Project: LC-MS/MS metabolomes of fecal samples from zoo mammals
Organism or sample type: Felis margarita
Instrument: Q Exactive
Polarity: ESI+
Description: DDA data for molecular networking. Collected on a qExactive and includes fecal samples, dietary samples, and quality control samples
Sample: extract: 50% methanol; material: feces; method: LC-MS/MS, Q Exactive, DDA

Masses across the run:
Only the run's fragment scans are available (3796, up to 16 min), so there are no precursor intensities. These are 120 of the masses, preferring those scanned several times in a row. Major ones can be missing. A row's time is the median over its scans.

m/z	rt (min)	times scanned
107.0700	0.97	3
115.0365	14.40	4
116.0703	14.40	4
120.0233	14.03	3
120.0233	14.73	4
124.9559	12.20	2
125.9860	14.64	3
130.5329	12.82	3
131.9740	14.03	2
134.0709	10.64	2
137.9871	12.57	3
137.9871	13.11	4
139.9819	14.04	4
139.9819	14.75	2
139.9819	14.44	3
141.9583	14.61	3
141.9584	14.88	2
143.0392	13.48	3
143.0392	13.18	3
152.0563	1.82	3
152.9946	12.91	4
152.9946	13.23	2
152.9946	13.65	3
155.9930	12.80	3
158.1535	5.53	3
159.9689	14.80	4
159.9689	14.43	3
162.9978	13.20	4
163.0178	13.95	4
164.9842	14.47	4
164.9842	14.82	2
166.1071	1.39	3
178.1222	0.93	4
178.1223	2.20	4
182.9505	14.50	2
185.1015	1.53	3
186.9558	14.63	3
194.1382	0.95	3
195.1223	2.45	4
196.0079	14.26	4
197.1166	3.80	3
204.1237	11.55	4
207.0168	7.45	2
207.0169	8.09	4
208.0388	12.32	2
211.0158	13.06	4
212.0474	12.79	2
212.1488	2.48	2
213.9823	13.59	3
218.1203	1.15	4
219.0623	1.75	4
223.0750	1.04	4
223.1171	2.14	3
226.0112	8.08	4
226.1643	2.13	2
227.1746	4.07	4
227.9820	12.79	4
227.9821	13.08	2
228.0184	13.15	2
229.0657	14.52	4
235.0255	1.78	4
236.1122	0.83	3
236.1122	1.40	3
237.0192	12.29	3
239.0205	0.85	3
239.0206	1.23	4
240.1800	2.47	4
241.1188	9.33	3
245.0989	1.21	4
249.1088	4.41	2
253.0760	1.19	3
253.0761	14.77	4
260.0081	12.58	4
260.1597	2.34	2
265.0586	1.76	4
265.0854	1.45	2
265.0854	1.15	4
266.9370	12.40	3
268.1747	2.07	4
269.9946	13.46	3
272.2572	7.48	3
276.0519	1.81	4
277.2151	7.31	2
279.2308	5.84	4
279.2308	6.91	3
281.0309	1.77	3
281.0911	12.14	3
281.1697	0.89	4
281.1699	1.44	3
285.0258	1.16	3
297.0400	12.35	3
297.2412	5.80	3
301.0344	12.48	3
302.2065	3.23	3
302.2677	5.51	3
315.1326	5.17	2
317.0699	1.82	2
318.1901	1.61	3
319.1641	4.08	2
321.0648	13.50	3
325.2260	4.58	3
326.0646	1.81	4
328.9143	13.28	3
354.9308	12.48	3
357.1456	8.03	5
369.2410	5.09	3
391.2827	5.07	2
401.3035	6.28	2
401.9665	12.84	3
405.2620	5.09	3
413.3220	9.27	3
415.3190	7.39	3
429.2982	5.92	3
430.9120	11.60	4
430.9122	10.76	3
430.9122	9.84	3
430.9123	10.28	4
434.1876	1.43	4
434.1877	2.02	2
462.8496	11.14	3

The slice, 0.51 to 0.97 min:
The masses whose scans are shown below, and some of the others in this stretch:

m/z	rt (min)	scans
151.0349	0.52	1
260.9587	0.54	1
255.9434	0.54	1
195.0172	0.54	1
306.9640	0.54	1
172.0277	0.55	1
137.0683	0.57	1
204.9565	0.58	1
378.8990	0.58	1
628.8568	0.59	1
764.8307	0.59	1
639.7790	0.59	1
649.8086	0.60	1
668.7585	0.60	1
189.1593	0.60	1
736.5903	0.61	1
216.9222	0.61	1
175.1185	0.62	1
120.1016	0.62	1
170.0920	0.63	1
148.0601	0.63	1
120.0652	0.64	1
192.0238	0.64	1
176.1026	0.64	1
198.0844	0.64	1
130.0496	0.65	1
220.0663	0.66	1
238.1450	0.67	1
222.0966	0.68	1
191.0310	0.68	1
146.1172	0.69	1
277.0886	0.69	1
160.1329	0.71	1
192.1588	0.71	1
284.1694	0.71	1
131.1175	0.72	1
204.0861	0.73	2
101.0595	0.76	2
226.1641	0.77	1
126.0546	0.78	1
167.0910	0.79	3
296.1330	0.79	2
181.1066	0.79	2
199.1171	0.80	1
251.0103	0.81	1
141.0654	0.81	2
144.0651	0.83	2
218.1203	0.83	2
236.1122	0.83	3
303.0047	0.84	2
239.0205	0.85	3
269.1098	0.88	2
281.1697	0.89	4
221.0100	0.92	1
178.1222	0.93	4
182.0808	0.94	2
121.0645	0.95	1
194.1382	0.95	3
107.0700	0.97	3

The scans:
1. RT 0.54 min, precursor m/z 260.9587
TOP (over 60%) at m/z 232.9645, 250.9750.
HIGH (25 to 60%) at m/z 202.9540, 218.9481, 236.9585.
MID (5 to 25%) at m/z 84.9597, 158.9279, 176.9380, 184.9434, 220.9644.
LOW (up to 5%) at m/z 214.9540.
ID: Likely inorganic or metal-containing ion. Estimated probability 0.80.

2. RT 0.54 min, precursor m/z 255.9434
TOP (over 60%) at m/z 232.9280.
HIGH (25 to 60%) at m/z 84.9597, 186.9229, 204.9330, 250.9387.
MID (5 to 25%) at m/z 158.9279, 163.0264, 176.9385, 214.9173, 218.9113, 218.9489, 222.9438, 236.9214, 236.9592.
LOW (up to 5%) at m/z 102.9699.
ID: Likely inorganic or metal-containing ion. Estimated probability 0.80.

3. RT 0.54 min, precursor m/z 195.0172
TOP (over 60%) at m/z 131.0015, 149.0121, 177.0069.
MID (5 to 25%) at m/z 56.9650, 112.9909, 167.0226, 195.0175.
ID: Likely metal adduct ion. Estimated probability 0.89.

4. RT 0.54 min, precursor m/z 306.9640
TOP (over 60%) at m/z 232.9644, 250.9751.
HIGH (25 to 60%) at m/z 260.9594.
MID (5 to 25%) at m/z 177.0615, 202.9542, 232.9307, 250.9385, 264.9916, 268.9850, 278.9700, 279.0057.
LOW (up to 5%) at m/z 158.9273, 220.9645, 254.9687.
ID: Likely inorganic or metal-containing ion. Estimated probability 0.80.

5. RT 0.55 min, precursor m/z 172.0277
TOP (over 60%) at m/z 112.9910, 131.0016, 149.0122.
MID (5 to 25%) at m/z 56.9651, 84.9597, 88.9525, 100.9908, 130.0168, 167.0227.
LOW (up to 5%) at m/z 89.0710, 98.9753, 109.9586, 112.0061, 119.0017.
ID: Probably not a sample metabolite as such: calcium adduct ion, CaC5H10NO3+. Estimated probability 0.83.

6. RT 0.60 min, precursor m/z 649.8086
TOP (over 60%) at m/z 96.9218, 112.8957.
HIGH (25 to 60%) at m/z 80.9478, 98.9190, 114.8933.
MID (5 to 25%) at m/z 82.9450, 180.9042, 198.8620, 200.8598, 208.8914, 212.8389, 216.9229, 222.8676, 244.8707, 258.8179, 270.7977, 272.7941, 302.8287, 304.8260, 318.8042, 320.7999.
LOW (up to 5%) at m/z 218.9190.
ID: Likely inorganic or metal-containing ion. Estimated probability 0.80.

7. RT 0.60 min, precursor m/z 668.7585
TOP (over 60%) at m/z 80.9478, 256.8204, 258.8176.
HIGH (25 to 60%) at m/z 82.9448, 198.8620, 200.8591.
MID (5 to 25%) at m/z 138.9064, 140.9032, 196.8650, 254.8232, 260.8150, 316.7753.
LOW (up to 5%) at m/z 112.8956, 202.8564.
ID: Likely inorganic or metal-containing ion. Estimated probability 0.65.

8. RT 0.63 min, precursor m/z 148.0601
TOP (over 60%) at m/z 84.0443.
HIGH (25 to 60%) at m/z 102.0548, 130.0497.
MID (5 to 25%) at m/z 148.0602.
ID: glutamic acid, C5H9NO4, [M+H]+, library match (level 2). SMILES NC(CCC(=O)O)C(=O)O. (Organic acids and derivatives > Carboxylic acids and derivatives).
Assigned peaks:
84.0443 C4H6NO+ (loss of CH2O2 + H2O)
102.0548 C4H8NO2+ (loss of CH2O2)
130.0497 C5H8NO3+ (loss of H2O)
148.0602 C5H10NO4+ precursor

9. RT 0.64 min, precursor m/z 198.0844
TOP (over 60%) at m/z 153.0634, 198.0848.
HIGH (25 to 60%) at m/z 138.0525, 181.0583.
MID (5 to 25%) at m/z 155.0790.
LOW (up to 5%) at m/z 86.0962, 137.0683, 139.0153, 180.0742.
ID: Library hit: Citrulline; C6H13N3O3; [M+Na]+; NC(=O)NCCCC(N)C(=O)O. Isomers are not excluded. (Organic acids and derivatives > Carboxylic acids and derivatives).
Assigned peaks:
137.0683 C5H10N2NaO+ (loss of CH3NO2)
138.0525 C5H9NNaO2+ (loss of CH4N2O)
153.0634 C5H10N2NaO2+ (loss of CH3NO)
155.0790 C5H12N2NaO2+ (loss of HNCO)
180.0742 C6H11N3NaO2+ (loss of H2O)
181.0583 C6H10N2NaO3+ (loss of NH3)
198.0848 C6H13N3NaO3+ precursor

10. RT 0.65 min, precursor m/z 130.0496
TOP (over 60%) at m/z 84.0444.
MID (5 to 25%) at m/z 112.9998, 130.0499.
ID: Comes out with scan 8, and the two masses fit one molecule, C5H9NO4, as [M+H]+ there and [M+H-H2O]+ here. The ion is then C5H8NO3+.
Assigned peaks:
84.0444 C4H6NO+ (loss of CH2O2)
130.0499 C5H8NO3+ precursor
Ranked candidates for C5H7NO3 [M+H]+:
Pyroglutamic acid, O=C1CCC(C(=O)O)N1 0.38
4-Oxoproline, O=C1CNC(C(=O)O)C1 0.07
2-methylidene-1,3-oxazolidine-4-carboxylic acid, C=C1NC(C(=O)O)CO1 0.06
something else 0.49

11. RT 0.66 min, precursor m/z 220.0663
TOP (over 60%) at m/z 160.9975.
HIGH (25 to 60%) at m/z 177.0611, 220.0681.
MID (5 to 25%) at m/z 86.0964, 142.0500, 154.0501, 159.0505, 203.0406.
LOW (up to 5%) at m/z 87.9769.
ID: Elutes with scan 9, and the two masses fit one molecule, C6H13N3O3, as [M+Na]+ there and [M+2Na-H]+ here. Going by this scan only: Precursor loses HNCO to 177.0611.

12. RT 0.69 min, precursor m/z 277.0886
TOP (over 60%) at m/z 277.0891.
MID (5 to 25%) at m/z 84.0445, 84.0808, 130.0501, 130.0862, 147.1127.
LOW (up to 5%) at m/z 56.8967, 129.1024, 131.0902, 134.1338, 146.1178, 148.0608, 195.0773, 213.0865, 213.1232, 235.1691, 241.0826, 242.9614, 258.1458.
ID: No confident match or formula.

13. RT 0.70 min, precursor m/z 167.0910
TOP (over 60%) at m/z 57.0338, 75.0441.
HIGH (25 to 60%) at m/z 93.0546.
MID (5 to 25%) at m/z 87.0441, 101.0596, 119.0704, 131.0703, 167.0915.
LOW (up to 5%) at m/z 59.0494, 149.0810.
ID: [M+H]+ of C6H14O5, probably Diglycerol, OCC(O)COCC(O)CO. Estimated probability 0.74. Class: Glycerolipids.
Assigned peaks:
57.0338 C3H5O+
75.0441 C3H7O2+ (loss of C3H8O3)
87.0441 C4H7O2+
93.0546 C3H9O3+ (loss of C3H6O2)
101.0596 C5H9O2+
119.0704 C5H11O3+ (loss of CH4O2)
131.0703 C6H11O3+ (loss of 2 H2O)
149.0810 C6H13O4+ (loss of H2O)
167.0915 C6H15O5+ precursor
Ranked candidates for C6H14O5 [M+H]+:
Diglycerol, OCC(O)COCC(O)CO 0.74
something else 0.26

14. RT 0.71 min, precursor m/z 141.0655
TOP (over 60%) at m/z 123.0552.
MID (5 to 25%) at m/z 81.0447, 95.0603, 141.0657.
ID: [M+H]+ of C6H8N2O2; best candidate, uncertain: imidazole propionate, O=C(O)CCc1c[nH]cn1. Estimated probability 0.53. Class: Azoles.
Assigned peaks:
81.0447 C4H5N2+ (loss of C2H4O2)
95.0603 C5H7N2+ (loss of CH2O2)
123.0552 C6H7N2O+ (loss of H2O)
141.0657 C6H9N2O2+ precursor
Ranked candidates for C6H8N2O2 [M+H]+:
imidazole propionate, O=C(O)CCc1c[nH]cn1 0.53
2-(1,2-dihydropyrazin-2-yl)acetic acid, O=C(O)CC1C=NC=CN1 0.05
something else 0.42

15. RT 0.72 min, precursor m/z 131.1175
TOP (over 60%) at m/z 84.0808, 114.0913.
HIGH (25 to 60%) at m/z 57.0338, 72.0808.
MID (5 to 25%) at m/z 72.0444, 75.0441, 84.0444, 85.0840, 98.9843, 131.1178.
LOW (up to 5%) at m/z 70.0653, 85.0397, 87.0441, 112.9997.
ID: [M+H]+ of C6H14N2O; a weak lead is N-acetylputrescine, CC(=O)NCCCCN or something close to it. Estimated probability 0.58. Class: Carboximidic acids and derivatives.
Assigned peaks:
57.0338 C3H5O+ (loss of C3H10N2)
72.0444 C3H6NO+ (loss of C3H9N)
72.0808 C4H10N+ (loss of C2H5NO)
84.0808 C5H10N+ (loss of CH5NO)
114.0913 C6H12NO+ (loss of NH3)
131.1178 C6H15N2O+ precursor
Ranked candidates for C6H14N2O [M+H]+:
N-acetylputrescine, CC(=O)NCCCCN 0.43
something else 0.57

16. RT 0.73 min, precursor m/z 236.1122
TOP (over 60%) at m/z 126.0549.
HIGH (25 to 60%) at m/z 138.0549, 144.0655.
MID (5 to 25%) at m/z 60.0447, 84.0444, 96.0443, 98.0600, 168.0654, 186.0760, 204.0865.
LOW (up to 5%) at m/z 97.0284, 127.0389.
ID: [M+H]+ of C9H17NO6; probably Methyl 2-acetamido-2-deoxy-glucopyranoside, COC1OC(CO)C(O)C(O)C1NC(C)=O or a near isomer. Estimated probability 0.84. Class: Organooxygen compounds.
Assigned peaks:
60.0447 C2H6NO+ (loss of C7H12O5)
84.0444 C4H6NO+ (loss of C5H12O5)
96.0443 C5H6NO+
98.0600 C5H8NO+ (loss of C4H10O5)
126.0549 C6H8NO2+
138.0549 C7H8NO2+
144.0655 C6H10NO3+ (loss of C3H8O3)
168.0654 C8H10NO3+
186.0760 C8H12NO4+
204.0865 C8H14NO5+ (loss of CH4O)
Ranked candidates for C9H17NO6 [M+H]+:
Methyl 2-acetamido-2-deoxy-glucopyranoside, COC1OC(CO)C(O)C(O)C1NC(C)=O 0.30
COC1OC(CO)C(O)C(NC(C)=O)C1O 0.04
COC1OC(C(O)CO)C(O)C1NC(C)=O 0.03
something else 0.63

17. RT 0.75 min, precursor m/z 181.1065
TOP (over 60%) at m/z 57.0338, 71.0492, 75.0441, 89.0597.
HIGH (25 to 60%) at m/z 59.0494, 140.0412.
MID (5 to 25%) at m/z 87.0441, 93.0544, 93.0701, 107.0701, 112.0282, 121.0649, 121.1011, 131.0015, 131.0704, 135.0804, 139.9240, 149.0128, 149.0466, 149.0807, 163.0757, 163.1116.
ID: C7H17O5+; most likely C7H16O5 as [M+H]+. No structure assigned. Estimated probability 0.95.
Assigned peaks:
57.0338 C3H5O+
59.0494 C3H7O+ (loss of C4H10O4)
71.0492 C4H7O+
75.0441 C3H7O2+ (loss of C4H10O3)
87.0441 C4H7O2+
89.0597 C4H9O2+ (loss of C3H8O3)
93.0544 C3H9O3+ (loss of C4H8O2)
107.0701 C4H11O3+ (loss of C3H6O2)
131.0704 C6H11O3+
149.0807 C6H13O4+ (loss of CH4O)
Ranked candidates for C7H16O5 [M+H]+:
3-(2-hydroxy-3-methoxypropoxy)propane-1,2-diol, COCC(O)COCC(O)CO 0.11
3-[(2S)-3-hydroxy-2-methoxypropoxy]propane-1,2-diol, COC(CO)COCC(O)CO 0.08
COCC(CO)OC(CO)CO (in silico) 0.03
something else 0.78

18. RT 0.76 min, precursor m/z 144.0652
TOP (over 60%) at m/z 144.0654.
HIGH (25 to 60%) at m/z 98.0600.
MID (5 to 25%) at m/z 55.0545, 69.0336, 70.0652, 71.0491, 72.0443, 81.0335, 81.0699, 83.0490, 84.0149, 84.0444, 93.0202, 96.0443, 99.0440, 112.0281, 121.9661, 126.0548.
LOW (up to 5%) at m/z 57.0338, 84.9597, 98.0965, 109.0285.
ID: Ion formula C6H10NO3+; adduct and structure open. Possibly formed in the source. Estimated probability 0.98.
Assigned peaks:
55.0545 C4H7+ (loss of C2H3NO3)
57.0338 C3H5O+ (loss of C3H5NO2)
69.0336 C4H5O+ (loss of C2H5NO2)
70.0652 C4H8N+ (loss of C2H2O3)
71.0491 C4H7O+ (loss of C2H3NO2)
72.0443 C3H6NO+ (loss of C3H4O2)
81.0335 C5H5O+ (loss of CH5NO2)
83.0490 C5H7O+ (loss of CH3NO2)
84.0444 C4H6NO+ (loss of C2H4O2)
93.0202 C5H3NO+•
96.0443 C5H6NO+ (loss of CH4O2)
98.0600 C5H8NO+ (loss of CH2O2)
99.0440 C5H7O2+ (loss of CH3NO)
109.0285 C6H5O2+ (loss of H2O + NH3)
126.0548 C6H8NO2+ (loss of H2O)
144.0654 C6H10NO3+ precursor

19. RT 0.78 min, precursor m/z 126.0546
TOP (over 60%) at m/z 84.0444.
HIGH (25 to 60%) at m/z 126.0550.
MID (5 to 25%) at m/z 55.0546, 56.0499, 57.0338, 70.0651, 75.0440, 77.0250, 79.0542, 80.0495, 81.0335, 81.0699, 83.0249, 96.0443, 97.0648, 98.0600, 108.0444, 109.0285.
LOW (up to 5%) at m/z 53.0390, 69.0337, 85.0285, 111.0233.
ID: Ion formula C6H8NO2+; adduct and structure open. Possibly formed in the source. Estimated probability 1.00.
Assigned peaks:
53.0390 C4H5+ (loss of C2H3NO2)
55.0546 C4H7+ (loss of C2HNO2)
56.0499 C3H6N+ (loss of C3H2O2)
57.0338 C3H5O+ (loss of C3H3NO)
69.0337 C4H5O+ (loss of C2H3NO)
70.0651 C4H8N+ (loss of C2O2)
77.0250 C5H3N+•
80.0495 C5H6N+ (loss of CH2O2)
81.0335 C5H5O+ (loss of CH3NO)
84.0444 C4H6NO+ (loss of C2H2O)
96.0443 C5H6NO+ (loss of CH2O)
98.0600 C5H8NO+ (loss of CO)
108.0444 C6H6NO+ (loss of H2O)
109.0285 C6H5O2+ (loss of NH3)
126.0550 C6H8NO2+ precursor

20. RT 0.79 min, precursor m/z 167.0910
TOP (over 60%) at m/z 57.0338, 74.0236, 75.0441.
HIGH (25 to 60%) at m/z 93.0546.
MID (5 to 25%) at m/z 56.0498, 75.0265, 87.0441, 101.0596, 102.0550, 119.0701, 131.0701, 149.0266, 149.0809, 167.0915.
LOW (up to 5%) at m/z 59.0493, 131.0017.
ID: [M+H]+ of C6H14O5, probably Diglycerol, OCC(O)COCC(O)CO. Estimated probability 0.74. Class: Glycerolipids.
Assigned peaks:
57.0338 C3H5O+
59.0493 C3H7O+ (loss of C3H8O4)
75.0441 C3H7O2+ (loss of C3H8O3)
87.0441 C4H7O2+
93.0546 C3H9O3+ (loss of C3H6O2)
101.0596 C5H9O2+
119.0701 C5H11O3+ (loss of CH4O2)
131.0701 C6H11O3+ (loss of 2 H2O)
149.0809 C6H13O4+ (loss of H2O)
167.0915 C6H15O5+ precursor
Ranked candidates for C6H14O5 [M+H]+:
Diglycerol, OCC(O)COCC(O)CO 0.74
something else 0.26

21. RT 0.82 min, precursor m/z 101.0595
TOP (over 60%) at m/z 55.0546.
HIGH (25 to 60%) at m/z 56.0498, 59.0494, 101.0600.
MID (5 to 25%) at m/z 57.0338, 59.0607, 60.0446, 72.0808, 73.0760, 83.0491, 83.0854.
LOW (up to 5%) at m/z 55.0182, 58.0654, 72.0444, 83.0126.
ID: C5H9O2+; most likely C5H8O2 as [M+H]+. No structure assigned. Estimated probability 0.95.
Assigned peaks:
55.0546 C4H7+ (loss of CH2O2)
57.0338 C3H5O+ (loss of C2H4O)
59.0494 C3H7O+ (loss of C2H2O)
83.0491 C5H7O+ (loss of H2O)
101.0600 C5H9O2+ precursor
Ranked candidates for C5H8O2 [M+H]+:
5-valerolactone, O=C1CCCCO1 0.48
4-pentenoic acid, C=CCCC(=O)O 0.05
Gamma-Valerolactone, CC1CCC(=O)O1 0.05
Glutaraldehyde, O=CCCCC=O 0.03
something else 0.39

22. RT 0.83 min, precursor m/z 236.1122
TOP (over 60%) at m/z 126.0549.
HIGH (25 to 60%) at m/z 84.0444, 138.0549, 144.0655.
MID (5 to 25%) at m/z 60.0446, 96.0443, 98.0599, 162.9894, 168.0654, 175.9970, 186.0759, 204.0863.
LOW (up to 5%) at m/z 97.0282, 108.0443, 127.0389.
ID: [M+H]+ of C9H17NO6; probably Methyl 2-acetamido-2-deoxy-glucopyranoside, COC1OC(CO)C(O)C(O)C1NC(C)=O or a near isomer. Estimated probability 0.83. Class: Organooxygen compounds.
Assigned peaks:
60.0446 C2H6NO+ (loss of C7H12O5)
84.0444 C4H6NO+ (loss of C5H12O5)
96.0443 C5H6NO+
97.0282 C5H5O2+
98.0599 C5H8NO+ (loss of C4H10O5)
126.0549 C6H8NO2+
138.0549 C7H8NO2+
144.0655 C6H10NO3+ (loss of C3H8O3)
168.0654 C8H10NO3+
186.0759 C8H12NO4+
204.0863 C8H14NO5+ (loss of CH4O)
Ranked candidates for C9H17NO6 [M+H]+:
Methyl 2-acetamido-2-deoxy-glucopyranoside, COC1OC(CO)C(O)C(O)C1NC(C)=O 0.29
COC1OC(CO)C(O)C(NC(C)=O)C1O 0.04
COC1OC(C(O)CO)C(O)C1NC(C)=O 0.03
something else 0.64

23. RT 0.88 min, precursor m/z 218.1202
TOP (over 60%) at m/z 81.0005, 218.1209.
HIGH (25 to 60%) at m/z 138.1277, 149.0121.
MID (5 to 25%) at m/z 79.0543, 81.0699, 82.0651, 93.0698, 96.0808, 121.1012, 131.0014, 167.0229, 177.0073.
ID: Ion formula probably C10H20NO2S+. Estimated probability 0.58.
Assigned peaks:
79.0543 C6H7+
81.0005 CH5O2S+ (loss of C9H15N)
81.0699 C6H9+ (loss of C4H11NO2S)
82.0651 C5H8N+ (loss of C5H12O2S)
93.0698 C7H9+
96.0808 C6H10N+ (loss of C4H10O2S)
121.1012 C9H13+
138.1277 C9H16N+ (loss of CH4O2S)
218.1209 C10H20NO2S+ precursor
Ranked candidates for C10H19NO2S [M+H]+:
9-methylsulfonylnonanenitrile, CS(=O)(=O)CCCCCCCCC#N 0.44
something else 0.56

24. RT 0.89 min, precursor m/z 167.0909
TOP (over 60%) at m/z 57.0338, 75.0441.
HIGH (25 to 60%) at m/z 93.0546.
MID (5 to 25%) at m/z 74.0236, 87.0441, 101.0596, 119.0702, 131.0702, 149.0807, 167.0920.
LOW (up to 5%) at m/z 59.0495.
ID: [M+H]+ of C6H14O5, probably Diglycerol, OCC(O)COCC(O)CO. Estimated probability 0.75. Class: Glycerolipids.
Assigned peaks:
57.0338 C3H5O+
75.0441 C3H7O2+ (loss of C3H8O3)
87.0441 C4H7O2+
93.0546 C3H9O3+ (loss of C3H6O2)
101.0596 C5H9O2+
119.0702 C5H11O3+ (loss of CH4O2)
131.0702 C6H11O3+ (loss of 2 H2O)
149.0807 C6H13O4+ (loss of H2O)
167.0920 C6H15O5+ precursor
Ranked candidates for C6H14O5 [M+H]+:
Diglycerol, OCC(O)COCC(O)CO 0.75
something else 0.25

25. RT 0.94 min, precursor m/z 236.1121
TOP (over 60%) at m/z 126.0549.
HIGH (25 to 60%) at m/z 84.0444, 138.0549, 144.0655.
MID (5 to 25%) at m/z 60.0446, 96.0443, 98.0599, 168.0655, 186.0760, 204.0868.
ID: [M+H]+ of C9H17NO6; probably Methyl 2-acetamido-2-deoxy-glucopyranoside, COC1OC(CO)C(O)C(O)C1NC(C)=O or a near isomer. Estimated probability 0.84. Class: Organooxygen compounds.
Assigned peaks:
60.0446 C2H6NO+ (loss of C7H12O5)
84.0444 C4H6NO+ (loss of C5H12O5)
96.0443 C5H6NO+
98.0599 C5H8NO+ (loss of C4H10O5)
126.0549 C6H8NO2+
138.0549 C7H8NO2+
144.0655 C6H10NO3+ (loss of C3H8O3)
168.0655 C8H10NO3+
186.0760 C8H12NO4+
204.0868 C8H14NO5+ (loss of CH4O)
Ranked candidates for C9H17NO6 [M+H]+:
Methyl 2-acetamido-2-deoxy-glucopyranoside, COC1OC(CO)C(O)C(O)C1NC(C)=O 0.30
COC1OC(CO)C(O)C(NC(C)=O)C1O 0.04
COC1OC(C(O)CO)C(O)C1NC(C)=O 0.03
something else 0.63

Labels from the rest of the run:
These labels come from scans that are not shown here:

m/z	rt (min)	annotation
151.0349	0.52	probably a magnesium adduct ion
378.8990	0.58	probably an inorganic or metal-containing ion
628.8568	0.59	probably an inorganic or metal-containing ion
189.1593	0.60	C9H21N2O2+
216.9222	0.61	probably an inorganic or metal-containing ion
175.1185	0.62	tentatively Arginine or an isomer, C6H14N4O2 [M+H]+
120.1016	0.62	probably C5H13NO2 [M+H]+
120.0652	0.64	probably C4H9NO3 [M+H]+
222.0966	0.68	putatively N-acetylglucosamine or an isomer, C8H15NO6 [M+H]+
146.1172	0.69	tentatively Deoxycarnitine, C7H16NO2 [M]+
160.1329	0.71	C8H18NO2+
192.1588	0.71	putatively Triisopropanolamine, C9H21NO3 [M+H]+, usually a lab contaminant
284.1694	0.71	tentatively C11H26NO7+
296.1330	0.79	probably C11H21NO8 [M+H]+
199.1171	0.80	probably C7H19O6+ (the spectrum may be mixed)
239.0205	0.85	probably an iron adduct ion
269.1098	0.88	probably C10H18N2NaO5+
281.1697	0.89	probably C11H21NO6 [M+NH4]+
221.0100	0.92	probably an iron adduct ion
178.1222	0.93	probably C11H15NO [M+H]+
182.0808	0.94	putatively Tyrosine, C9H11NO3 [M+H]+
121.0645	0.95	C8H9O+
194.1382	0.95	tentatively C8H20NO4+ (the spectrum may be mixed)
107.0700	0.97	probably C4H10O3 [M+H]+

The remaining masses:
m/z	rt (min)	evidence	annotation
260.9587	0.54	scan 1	probably an inorganic or metal-containing ion
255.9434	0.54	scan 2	probably an inorganic or metal-containing ion
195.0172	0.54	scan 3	probably a metal adduct ion
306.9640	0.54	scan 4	probably an inorganic or metal-containing ion
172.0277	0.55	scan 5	probably a calcium adduct ion
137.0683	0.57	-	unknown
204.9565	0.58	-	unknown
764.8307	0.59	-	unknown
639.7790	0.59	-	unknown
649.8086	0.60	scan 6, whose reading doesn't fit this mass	unknown
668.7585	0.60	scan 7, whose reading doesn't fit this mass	unknown
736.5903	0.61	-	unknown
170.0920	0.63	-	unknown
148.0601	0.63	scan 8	putatively glutamic acid, C5H9NO4 [M+H]+
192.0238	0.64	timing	probably [M+2Na-H]+ of the molecule that gives 148.0601 (putatively glutamic acid)
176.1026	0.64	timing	probably [M+H]+ of the molecule that gives 198.0844 (putatively Citrulline)
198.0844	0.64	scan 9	putatively Citrulline, C6H13N3O3 [M+Na]+
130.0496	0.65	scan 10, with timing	probably [M+H-H2O]+ of the molecule that gives 148.0601 (putatively glutamic acid)
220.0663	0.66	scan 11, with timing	probably [M+2Na-H]+ of the molecule that gives 198.0844 (putatively Citrulline)
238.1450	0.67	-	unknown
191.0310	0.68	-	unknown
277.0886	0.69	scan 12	unknown
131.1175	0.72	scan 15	tentatively N-acetylputrescine or an isomer, C6H14N2O [M+H]+
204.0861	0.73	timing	probably [M+H-H2O]+ of the molecule that gives 222.0966 (putatively N-acetylglucosamine or an isomer)
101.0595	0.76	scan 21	probably C5H8O2 [M+H]+
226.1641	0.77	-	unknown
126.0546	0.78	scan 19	C6H8NO2+
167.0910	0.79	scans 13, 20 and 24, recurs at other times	likely Diglycerol, C6H14O5 [M+H]+ (perhaps background, or a peak's tail)
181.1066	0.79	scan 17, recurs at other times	probably C7H16O5 [M+H]+ (perhaps background, or a peak's tail)
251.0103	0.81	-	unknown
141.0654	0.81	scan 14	tentatively imidazole propionate, C6H8N2O2 [M+H]+
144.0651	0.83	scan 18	C6H10NO3+
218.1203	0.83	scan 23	tentatively C10H20NO2S+
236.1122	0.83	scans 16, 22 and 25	likely Methyl 2-acetamido-2-deoxy-glucopyranoside or an isomer, C9H17NO6 [M+H]+
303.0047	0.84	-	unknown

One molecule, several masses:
- At 0.63 min, 3 masses probably come from one molecule, putatively glutamic acid (C5H9NO4): 148.0601 [M+H]+, 130.0496 [M+H-H2O]+ and 192.0238 [M+2Na-H]+.
- At 0.64 min, 3 masses probably come from one molecule, putatively Citrulline (C6H13N3O3): 198.0844 [M+Na]+, 176.1026 [M+H]+ and 220.0663 [M+2Na-H]+.
- At 0.68 min, 2 masses probably come from one molecule, putatively N-acetylglucosamine or an isomer (C8H15NO6): 222.0966 [M+H]+ and 204.0861 [M+H-H2O]+.